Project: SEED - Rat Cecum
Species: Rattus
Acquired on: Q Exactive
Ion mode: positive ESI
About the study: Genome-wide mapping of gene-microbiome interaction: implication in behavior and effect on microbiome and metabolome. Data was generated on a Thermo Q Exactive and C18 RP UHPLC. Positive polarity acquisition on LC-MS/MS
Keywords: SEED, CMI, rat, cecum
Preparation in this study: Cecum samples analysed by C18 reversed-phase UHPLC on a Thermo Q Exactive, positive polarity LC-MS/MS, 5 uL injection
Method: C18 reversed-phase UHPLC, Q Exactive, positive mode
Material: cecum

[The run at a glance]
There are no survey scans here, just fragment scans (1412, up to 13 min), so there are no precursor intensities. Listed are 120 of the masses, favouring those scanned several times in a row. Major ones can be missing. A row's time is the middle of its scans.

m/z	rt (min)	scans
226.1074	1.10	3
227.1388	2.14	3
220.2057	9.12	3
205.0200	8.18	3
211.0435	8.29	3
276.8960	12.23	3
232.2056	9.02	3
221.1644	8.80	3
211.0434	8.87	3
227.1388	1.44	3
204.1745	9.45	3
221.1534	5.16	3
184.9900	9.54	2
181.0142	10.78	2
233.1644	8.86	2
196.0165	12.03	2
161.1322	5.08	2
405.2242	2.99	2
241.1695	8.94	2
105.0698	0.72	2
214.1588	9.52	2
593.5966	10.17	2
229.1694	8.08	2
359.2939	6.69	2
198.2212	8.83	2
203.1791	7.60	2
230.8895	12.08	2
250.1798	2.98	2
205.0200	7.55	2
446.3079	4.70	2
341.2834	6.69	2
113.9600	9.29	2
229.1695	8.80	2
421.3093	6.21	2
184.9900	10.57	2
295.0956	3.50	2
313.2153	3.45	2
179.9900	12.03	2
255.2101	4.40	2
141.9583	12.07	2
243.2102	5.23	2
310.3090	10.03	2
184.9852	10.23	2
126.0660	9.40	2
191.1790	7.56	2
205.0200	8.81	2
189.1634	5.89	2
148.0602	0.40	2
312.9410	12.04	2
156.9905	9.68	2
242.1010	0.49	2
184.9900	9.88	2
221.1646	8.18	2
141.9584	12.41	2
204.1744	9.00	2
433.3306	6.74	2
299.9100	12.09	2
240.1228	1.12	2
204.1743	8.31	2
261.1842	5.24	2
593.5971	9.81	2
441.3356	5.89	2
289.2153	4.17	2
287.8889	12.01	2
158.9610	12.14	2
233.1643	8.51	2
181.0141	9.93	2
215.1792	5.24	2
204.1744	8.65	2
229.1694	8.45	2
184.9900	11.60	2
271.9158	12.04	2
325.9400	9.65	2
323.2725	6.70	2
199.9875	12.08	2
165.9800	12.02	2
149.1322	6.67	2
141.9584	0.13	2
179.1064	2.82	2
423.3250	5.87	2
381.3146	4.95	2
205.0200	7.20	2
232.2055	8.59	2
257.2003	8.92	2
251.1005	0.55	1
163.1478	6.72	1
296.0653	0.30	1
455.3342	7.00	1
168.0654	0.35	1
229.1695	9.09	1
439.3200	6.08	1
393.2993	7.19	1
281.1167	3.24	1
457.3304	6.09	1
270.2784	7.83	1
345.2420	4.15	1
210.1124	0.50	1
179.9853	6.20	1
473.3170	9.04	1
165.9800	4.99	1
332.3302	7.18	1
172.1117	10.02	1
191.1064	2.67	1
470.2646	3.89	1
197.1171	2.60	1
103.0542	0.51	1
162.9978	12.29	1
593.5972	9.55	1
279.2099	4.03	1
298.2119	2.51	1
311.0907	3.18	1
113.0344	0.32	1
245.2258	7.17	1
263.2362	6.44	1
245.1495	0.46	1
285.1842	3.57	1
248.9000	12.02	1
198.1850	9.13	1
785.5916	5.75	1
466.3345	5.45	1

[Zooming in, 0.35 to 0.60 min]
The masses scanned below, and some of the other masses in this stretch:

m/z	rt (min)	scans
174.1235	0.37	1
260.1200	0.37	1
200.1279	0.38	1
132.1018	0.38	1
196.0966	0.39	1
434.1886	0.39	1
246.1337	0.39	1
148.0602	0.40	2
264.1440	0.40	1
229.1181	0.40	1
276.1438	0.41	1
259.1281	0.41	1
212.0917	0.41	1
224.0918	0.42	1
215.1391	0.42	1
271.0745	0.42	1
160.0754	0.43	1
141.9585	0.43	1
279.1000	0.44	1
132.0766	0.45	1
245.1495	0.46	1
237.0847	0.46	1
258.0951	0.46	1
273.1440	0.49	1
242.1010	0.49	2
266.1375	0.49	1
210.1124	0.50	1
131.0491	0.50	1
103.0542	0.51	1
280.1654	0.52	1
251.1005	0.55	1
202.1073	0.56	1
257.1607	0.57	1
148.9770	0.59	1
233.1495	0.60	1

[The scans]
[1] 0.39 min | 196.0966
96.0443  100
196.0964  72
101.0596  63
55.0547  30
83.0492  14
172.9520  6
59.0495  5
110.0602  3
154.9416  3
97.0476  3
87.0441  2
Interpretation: Ion formula C10H14NO3+; adduct and structure open.
Peaks:
  55.0547 C4H7+
  59.0495 C3H7O+
  83.0492 C5H7O+
  96.0443 C5H6NO+
  101.0596 C5H9O2+
  196.0964 C10H14NO3+ (precursor)
Chance of each structure for C10H13NO3 [M+H]+:
  5-(4-oxo-1-pyridinyl)pentanoic acid, O=C(O)CCCCn1ccc(=O)cc1: 0.07
  O=C([O-])CCCC[n+]1cccc(O)c1 (in silico): 0.03
  not listed: 0.90

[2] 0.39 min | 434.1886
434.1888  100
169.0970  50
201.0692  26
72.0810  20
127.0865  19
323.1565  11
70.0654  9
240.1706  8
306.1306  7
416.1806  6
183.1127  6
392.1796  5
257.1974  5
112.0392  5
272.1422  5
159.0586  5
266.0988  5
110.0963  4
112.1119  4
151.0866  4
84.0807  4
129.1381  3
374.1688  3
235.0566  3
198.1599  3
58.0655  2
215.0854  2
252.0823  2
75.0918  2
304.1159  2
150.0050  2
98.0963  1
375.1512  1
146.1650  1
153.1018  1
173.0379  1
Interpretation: C17H32N5O4S2+; most likely C17H31N5O4S2 as [M+H]+. No structure assigned. Likely class: Carboxylic acids and derivatives.
Peaks:
  70.0654 C4H8N+
  72.0810 C4H10N+
  84.0807 C5H10N+
  110.0963 C7H12N+
  112.0392 C5H6NO2+
  112.1119 C7H14N+
  127.0865 C6H11N2O+
  129.1381 C7H17N2+
  151.0866 C8H11N2O+
  159.0586 C6H11N2OS+
  169.0970 C8H13N2O2+
  183.1127 C9H15N2O2+
  198.1599 C10H20N3O+
  240.1706 C12H22N3O2+
  257.1974 C12H25N4O2+
  266.0988 C9H20N3O2S2+
  272.1422 C12H22N3O2S+
  306.1306 C12H24N3O2S2+
  323.1565 C12H27N4O2S2+
  434.1888 C17H32N5O4S2+ (precursor)

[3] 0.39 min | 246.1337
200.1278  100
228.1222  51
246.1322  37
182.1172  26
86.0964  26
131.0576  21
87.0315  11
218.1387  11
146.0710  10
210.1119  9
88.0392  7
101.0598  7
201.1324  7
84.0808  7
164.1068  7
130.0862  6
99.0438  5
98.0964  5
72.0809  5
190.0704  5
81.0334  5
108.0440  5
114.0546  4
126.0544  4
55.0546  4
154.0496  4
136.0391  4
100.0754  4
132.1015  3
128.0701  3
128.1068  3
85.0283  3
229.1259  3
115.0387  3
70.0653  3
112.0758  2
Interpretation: Ion formula C11H20NO5+; adduct and structure open.
Peaks:
  72.0809 C4H10N+
  81.0334 C5H5O+
  84.0808 C5H10N+
  86.0964 C5H12N+
  88.0392 C3H6NO2+
  98.0964 C6H12N+
  99.0438 C5H7O2+
  101.0598 C5H9O2+
  108.0440 C6H6NO+
  114.0546 C5H8NO2+
  126.0544 C6H8NO2+
  130.0862 C6H12NO2+
  164.1068 C10H14NO+
  182.1172 C10H16NO2+
  190.0704 C7H12NO5+
  200.1278 C10H18NO3+
  210.1119 C11H16NO3+
  218.1387 C10H20NO4+
  228.1222 C11H18NO4+
  246.1322 C11H20NO5+ (precursor)

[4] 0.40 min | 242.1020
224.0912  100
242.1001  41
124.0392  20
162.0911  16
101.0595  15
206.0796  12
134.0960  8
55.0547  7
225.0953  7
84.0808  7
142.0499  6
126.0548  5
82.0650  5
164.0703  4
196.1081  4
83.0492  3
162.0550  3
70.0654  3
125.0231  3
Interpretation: C11H16NO5+; most likely C11H15NO5 as [M+H]+. No structure assigned.
Peaks:
  55.0547 C4H7+
  82.0650 C5H8N+
  84.0808 C5H10N+
  101.0595 C5H9O2+
  124.0392 C6H6NO2+
  126.0548 C6H8NO2+
  134.0960 C9H12N+
  142.0499 C6H8NO3+
  162.0911 C10H12NO+
  164.0703 C9H10NO2+
  224.0912 C11H14NO4+
  242.1001 C11H16NO5+ (precursor)

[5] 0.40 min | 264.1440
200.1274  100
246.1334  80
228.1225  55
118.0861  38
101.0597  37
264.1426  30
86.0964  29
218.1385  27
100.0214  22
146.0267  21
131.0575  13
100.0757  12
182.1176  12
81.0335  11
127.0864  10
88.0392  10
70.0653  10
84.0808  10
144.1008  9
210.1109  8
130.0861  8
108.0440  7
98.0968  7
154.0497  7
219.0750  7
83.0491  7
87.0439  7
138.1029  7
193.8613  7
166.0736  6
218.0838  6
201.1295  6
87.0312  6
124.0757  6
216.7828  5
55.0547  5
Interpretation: C11H22NO6+; most likely C11H21NO6 as [M+H]+. No structure assigned. Likely class: Carboxylic acids and derivatives.
Peaks:
  55.0547 C4H7+
  70.0653 C4H8N+
  81.0335 C5H5O+
  83.0491 C5H7O+
  84.0808 C5H10N+
  86.0964 C5H12N+
  87.0439 C4H7O2+
  88.0392 C3H6NO2+
  98.0968 C6H12N+
  100.0757 C5H10NO+
  101.0597 C5H9O2+
  108.0440 C6H6NO+
  118.0861 C5H12NO2+
  124.0757 C7H10NO+
  130.0861 C6H12NO2+
  144.1008 C7H14NO2+
  182.1176 C10H16NO2+
  200.1274 C10H18NO3+
  218.1385 C10H20NO4+
  228.1225 C11H18NO4+
  246.1334 C11H20NO5+
  264.1426 C11H22NO6+ (precursor)
Chance of each structure for C11H21NO6 [M+H]+:
  CC(C)C(NCC(=O)C(O)C(O)C(C)O)C(=O)O (in silico): 0.12
  not listed: 0.88

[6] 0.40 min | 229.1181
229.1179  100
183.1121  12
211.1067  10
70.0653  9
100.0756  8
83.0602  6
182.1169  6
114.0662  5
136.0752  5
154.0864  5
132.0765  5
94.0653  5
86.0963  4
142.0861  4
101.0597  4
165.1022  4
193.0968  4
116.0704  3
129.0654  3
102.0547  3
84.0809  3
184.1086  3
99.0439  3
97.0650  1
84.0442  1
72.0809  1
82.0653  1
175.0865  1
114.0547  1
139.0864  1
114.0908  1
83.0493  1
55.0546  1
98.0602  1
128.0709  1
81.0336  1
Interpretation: Ion formula C10H17N2O4+; adduct and structure open.
Peaks:
  55.0546 C4H7+
  70.0653 C4H8N+
  72.0809 C4H10N+
  81.0336 C5H5O+
  82.0653 C5H8N+
  83.0493 C5H7O+
  83.0602 C4H7N2+
  84.0442 C4H6NO+
  84.0809 C5H10N+
  86.0963 C5H12N+
  94.0653 C6H8N+
  97.0650 C6H9O+
  98.0602 C5H8NO+
  99.0439 C5H7O2+
  100.0756 C5H10NO+
  101.0597 C5H9O2+
  102.0547 C4H8NO2+
  114.0547 C5H8NO2+
  114.0908 C6H12NO+
  116.0704 C5H10NO2+
  128.0709 C6H10NO2+
  129.0654 C5H9N2O2+
  136.0752 C8H10NO+
  139.0864 C7H11N2O+
  142.0861 C7H12NO2+
  154.0864 C8H12NO2+
  165.1022 C9H13N2O+
  175.0865 C10H11N2O+
  183.1121 C9H15N2O2+
  193.0968 C10H13N2O2+
  211.1067 C10H15N2O3+
  229.1179 C10H17N2O4+ (precursor)

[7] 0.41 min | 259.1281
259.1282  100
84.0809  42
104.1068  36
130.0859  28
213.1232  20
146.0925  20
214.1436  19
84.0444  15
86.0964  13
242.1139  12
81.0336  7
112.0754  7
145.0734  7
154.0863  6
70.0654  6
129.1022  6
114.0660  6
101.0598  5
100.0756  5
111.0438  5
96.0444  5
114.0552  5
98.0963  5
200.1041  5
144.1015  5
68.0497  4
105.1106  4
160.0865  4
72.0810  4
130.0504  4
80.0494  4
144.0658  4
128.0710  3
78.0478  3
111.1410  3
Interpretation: C11H19N2O5+; most likely C11H18N2O5 as [M+H]+. No structure assigned. Likely class: Carboxylic acids and derivatives.
Peaks:
  68.0497 C4H6N+
  70.0654 C4H8N+
  72.0810 C4H10N+
  80.0494 C5H6N+
  81.0336 C5H5O+
  84.0444 C4H6NO+
  84.0809 C5H10N+
  86.0964 C5H12N+
  96.0444 C5H6NO+
  98.0963 C6H12N+
  100.0756 C5H10NO+
  101.0598 C5H9O2+
  104.1068 C5H14NO+
  111.0438 C6H7O2+
  112.0754 C6H10NO+
  114.0552 C5H8NO2+
  128.0710 C6H10NO2+
  129.1022 C6H13N2O+
  130.0504 C5H8NO3+
  130.0859 C6H12NO2+
  144.0658 C6H10NO3+
  144.1015 C7H14NO2+
  154.0863 C8H12NO2+
  213.1232 C10H17N2O3+
  259.1282 C11H19N2O5+ (precursor)

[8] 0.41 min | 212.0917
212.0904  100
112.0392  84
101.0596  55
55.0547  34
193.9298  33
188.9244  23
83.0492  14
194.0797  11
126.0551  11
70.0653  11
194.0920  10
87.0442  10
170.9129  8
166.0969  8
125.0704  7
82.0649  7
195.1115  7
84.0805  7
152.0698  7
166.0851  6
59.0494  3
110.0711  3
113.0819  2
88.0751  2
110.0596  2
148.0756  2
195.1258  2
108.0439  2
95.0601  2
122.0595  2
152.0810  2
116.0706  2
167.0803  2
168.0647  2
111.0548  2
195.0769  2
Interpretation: C10H14NO4+; most likely C10H13NO4 as [M+H]+. No structure assigned.
Peaks:
  55.0547 C4H7+
  70.0653 C4H8N+
  82.0649 C5H8N+
  83.0492 C5H7O+
  84.0805 C5H10N+
  87.0442 C4H7O2+
  101.0596 C5H9O2+
  112.0392 C5H6NO2+
  126.0551 C6H8NO2+
  152.0698 C8H10NO2+
  166.0851 C9H12NO2+
  212.0904 C10H14NO4+ (precursor)

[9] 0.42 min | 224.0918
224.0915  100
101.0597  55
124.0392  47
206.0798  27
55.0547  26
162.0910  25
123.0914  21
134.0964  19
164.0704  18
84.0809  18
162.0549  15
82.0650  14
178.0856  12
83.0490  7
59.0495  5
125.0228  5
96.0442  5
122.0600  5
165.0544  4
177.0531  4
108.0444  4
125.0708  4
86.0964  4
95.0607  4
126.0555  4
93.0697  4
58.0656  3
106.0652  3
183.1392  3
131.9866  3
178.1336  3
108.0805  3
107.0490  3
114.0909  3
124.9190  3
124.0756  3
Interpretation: Tentative composition C11H14NO4+.
Peaks:
  55.0547 C4H7+
  58.0656 C3H8N+
  59.0495 C3H7O+
  82.0650 C5H8N+
  83.0490 C5H7O+
  84.0809 C5H10N+
  93.0697 C7H9+
  96.0442 C5H6NO+
  101.0597 C5H9O2+
  106.0652 C7H8N+
  107.0490 C7H7O+
  108.0444 C6H6NO+
  108.0805 C7H10N+
  122.0600 C7H8NO+
  124.0392 C6H6NO2+
  124.0756 C7H10NO+
  125.0228 C6H5O3+
  126.0555 C6H8NO2+
  134.0964 C9H12N+
  162.0549 C9H8NO2+
  162.0910 C10H12NO+
  164.0704 C9H10NO2+
  165.0544 C9H9O3+
  178.0856 C10H12NO2+
  224.0915 C11H14NO4+ (precursor)

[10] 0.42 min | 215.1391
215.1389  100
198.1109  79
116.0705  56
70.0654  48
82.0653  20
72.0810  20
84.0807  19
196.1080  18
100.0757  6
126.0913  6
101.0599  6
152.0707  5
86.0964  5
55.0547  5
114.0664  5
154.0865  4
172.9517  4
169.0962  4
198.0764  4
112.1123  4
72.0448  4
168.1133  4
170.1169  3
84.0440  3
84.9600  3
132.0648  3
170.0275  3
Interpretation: C10H19N2O3+; most likely C10H18N2O3 as [M+H]+. No structure assigned. Likely class: Carboxylic acids and derivatives.
Peaks:
  55.0547 C4H7+
  70.0654 C4H8N+
  72.0448 C3H6NO+
  72.0810 C4H10N+
  82.0653 C5H8N+
  84.0440 C4H6NO+
  84.0807 C5H10N+
  86.0964 C5H12N+
  100.0757 C5H10NO+
  101.0599 C5H9O2+
  112.1123 C7H14N+
  116.0705 C5H10NO2+
  126.0913 C7H12NO+
  152.0707 C8H10NO2+
  154.0865 C8H12NO2+
  169.0962 C8H13N2O2+
  170.1169 C9H16NO2+
  215.1389 C10H19N2O3+ (precursor)
Chance of each structure for C10H18N2O3 [M+H]+:
  1-(4-amino-2-methylbutanoyl)pyrrolidine-2-carboxylic acid, CC(CCN)C(=O)N1CCCC1C(=O)O: 0.07
  1-(5-aminopentanoyl)pyrrolidine-2-carboxylic acid, NCCCCC(=O)N1CCCC1C(=O)O (in silico): 0.06
  not listed: 0.87

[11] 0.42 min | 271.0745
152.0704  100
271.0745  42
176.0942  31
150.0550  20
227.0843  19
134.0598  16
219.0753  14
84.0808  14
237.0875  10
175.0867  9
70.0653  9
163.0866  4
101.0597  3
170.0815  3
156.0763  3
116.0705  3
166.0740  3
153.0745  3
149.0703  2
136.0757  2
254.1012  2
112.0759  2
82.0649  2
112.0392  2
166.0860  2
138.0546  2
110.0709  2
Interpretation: Tentatively Cc1ncc(CO)c(C2NC(C(=O)O)CS2)c1O (C11H14N2O4S, [M+H]+).
Peaks:
  70.0653 C4H8N+
  84.0808 C5H10N+
  134.0598 C8H8NO+
  150.0550 C8H8NO2+
  152.0704 C8H10NO2+
  163.0866 C9H11N2O+
  175.0867 C10H11N2O+
  176.0942 C10H12N2O+•
  219.0753 C11H11N2O3+
  227.0843 C10H15N2O2S+
  237.0875 C11H13N2O4+
  271.0745 C11H15N2O4S+ (precursor)
Chance of each structure for C11H14N2O4S [M+H]+:
  Cc1ncc(CO)c(C2NC(C(=O)O)CS2)c1O: 0.54
  Cc1ncc(CO)c(C=NC(CS)C(=O)O)c1O (in silico): 0.07
  not listed: 0.39

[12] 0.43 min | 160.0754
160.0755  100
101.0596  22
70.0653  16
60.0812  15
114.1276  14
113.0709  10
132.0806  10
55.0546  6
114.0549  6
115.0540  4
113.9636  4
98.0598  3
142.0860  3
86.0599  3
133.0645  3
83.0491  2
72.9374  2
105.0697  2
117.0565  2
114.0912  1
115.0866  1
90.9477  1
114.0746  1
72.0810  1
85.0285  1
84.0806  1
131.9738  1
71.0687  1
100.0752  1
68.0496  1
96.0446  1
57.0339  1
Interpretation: C10H10NO+; most likely C10H9NO as [M+H]+. No structure assigned.

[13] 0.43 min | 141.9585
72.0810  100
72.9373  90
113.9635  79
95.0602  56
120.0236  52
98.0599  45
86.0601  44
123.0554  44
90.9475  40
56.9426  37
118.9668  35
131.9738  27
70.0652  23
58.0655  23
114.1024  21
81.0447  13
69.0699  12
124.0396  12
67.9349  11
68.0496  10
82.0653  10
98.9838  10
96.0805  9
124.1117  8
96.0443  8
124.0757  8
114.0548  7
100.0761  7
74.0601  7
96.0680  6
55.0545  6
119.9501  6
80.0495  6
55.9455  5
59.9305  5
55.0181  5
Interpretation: Reads as iron adduct ion (FeC3H4NO2+). This scan alone may not settle the call.

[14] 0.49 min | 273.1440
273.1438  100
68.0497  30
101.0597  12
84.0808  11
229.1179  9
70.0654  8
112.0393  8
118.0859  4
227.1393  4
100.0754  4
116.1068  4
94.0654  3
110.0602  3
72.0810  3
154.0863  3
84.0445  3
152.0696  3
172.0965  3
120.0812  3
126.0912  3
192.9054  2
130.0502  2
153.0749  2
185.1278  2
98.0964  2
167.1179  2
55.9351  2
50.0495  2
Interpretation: Ion formula C12H21N2O5+; adduct and structure open. Likely class: Carboxylic acids and derivatives.
Peaks:
  68.0497 C4H6N+
  70.0654 C4H8N+
  72.0810 C4H10N+
  84.0445 C4H6NO+
  84.0808 C5H10N+
  94.0654 C6H8N+
  98.0964 C6H12N+
  100.0754 C5H10NO+
  101.0597 C5H9O2+
  110.0602 C6H8NO+
  112.0393 C5H6NO2+
  116.1068 C6H14NO+
  118.0859 C5H12NO2+
  120.0812 C8H10N+
  126.0912 C7H12NO+
  130.0502 C5H8NO3+
  152.0696 C8H10NO2+
  153.0749 C5H13O5+
  154.0863 C8H12NO2+
  167.1179 C9H15N2O+
  172.0965 C8H14NO3+
  185.1278 C9H17N2O2+
  227.1393 C11H19N2O3+
  229.1179 C10H17N2O4+
  273.1438 C12H21N2O5+ (precursor)

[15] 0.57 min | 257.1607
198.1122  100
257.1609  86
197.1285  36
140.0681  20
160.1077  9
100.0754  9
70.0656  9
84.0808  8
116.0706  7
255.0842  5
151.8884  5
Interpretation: C11H21N4O3+; most likely C11H20N4O3 as [M+H]+. No structure assigned. Likely class: Carboxylic acids and derivatives.
Peaks:
  70.0656 C4H8N+
  84.0808 C5H10N+
  100.0754 C5H10NO+
  116.0706 C5H10NO2+
  140.0681 C5H8N4O+•
  160.1077 C6H14N3O2+
  197.1285 C10H17N2O2+
  198.1122 C10H16NO3+
  257.1609 C11H21N4O3+ (precursor)
Chance of each structure for C11H20N4O3 [M+H]+:
  N=C(N)NCCCCC(=O)N1CCCC1C(=O)O (in silico): 0.20
  not listed: 0.80

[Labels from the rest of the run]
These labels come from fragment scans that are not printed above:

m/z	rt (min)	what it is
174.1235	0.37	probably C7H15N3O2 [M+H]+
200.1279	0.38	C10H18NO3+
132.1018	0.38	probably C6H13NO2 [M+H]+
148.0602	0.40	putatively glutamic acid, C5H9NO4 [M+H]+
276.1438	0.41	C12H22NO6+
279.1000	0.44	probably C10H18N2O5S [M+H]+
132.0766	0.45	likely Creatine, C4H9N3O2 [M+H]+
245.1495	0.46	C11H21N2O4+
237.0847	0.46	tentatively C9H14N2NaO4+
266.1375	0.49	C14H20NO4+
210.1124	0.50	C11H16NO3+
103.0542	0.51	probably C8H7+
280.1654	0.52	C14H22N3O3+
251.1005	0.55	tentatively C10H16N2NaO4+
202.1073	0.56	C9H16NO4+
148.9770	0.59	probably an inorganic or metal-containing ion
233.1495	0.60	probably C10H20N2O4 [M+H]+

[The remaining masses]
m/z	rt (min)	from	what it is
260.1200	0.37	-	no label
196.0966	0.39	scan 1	C10H14NO3+
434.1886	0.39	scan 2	probably C17H31N5O4S2 [M+H]+
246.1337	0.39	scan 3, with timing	probably [M+H-H2O]+ of the molecule that gives 264.1440 (C11H21NO6)
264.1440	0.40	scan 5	probably C11H21NO6 [M+H]+
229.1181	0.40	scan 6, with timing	probably [M+NH4]+ of the molecule that gives 212.0917 (C10H13NO4)
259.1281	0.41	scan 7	probably C11H18N2O5 [M+H]+
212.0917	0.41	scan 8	probably C10H13NO4 [M+H]+
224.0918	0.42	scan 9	tentatively C11H14NO4+
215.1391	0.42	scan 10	probably C10H18N2O3 [M+H]+
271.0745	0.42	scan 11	tentatively Cc1ncc(CO)c(C2NC(C(=O)O)CS2)c1O, C11H14N2O4S [M+H]+
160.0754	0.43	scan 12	probably C10H9NO [M+H]+
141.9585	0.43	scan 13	probably an iron adduct ion
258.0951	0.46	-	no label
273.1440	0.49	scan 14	C12H21N2O5+
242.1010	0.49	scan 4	probably C11H15NO5 [M+H]+
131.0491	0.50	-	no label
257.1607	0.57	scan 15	probably C11H20N4O3 [M+H]+

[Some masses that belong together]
- At 0.40 min, 2 masses probably come from one molecule, C11H21NO6: 264.1440 [M+H]+ and 246.1337 [M+H-H2O]+.
- At 0.41 min, 2 masses probably come from one molecule, C10H13NO4: 212.0917 [M+H]+ and 229.1181 [M+NH4]+.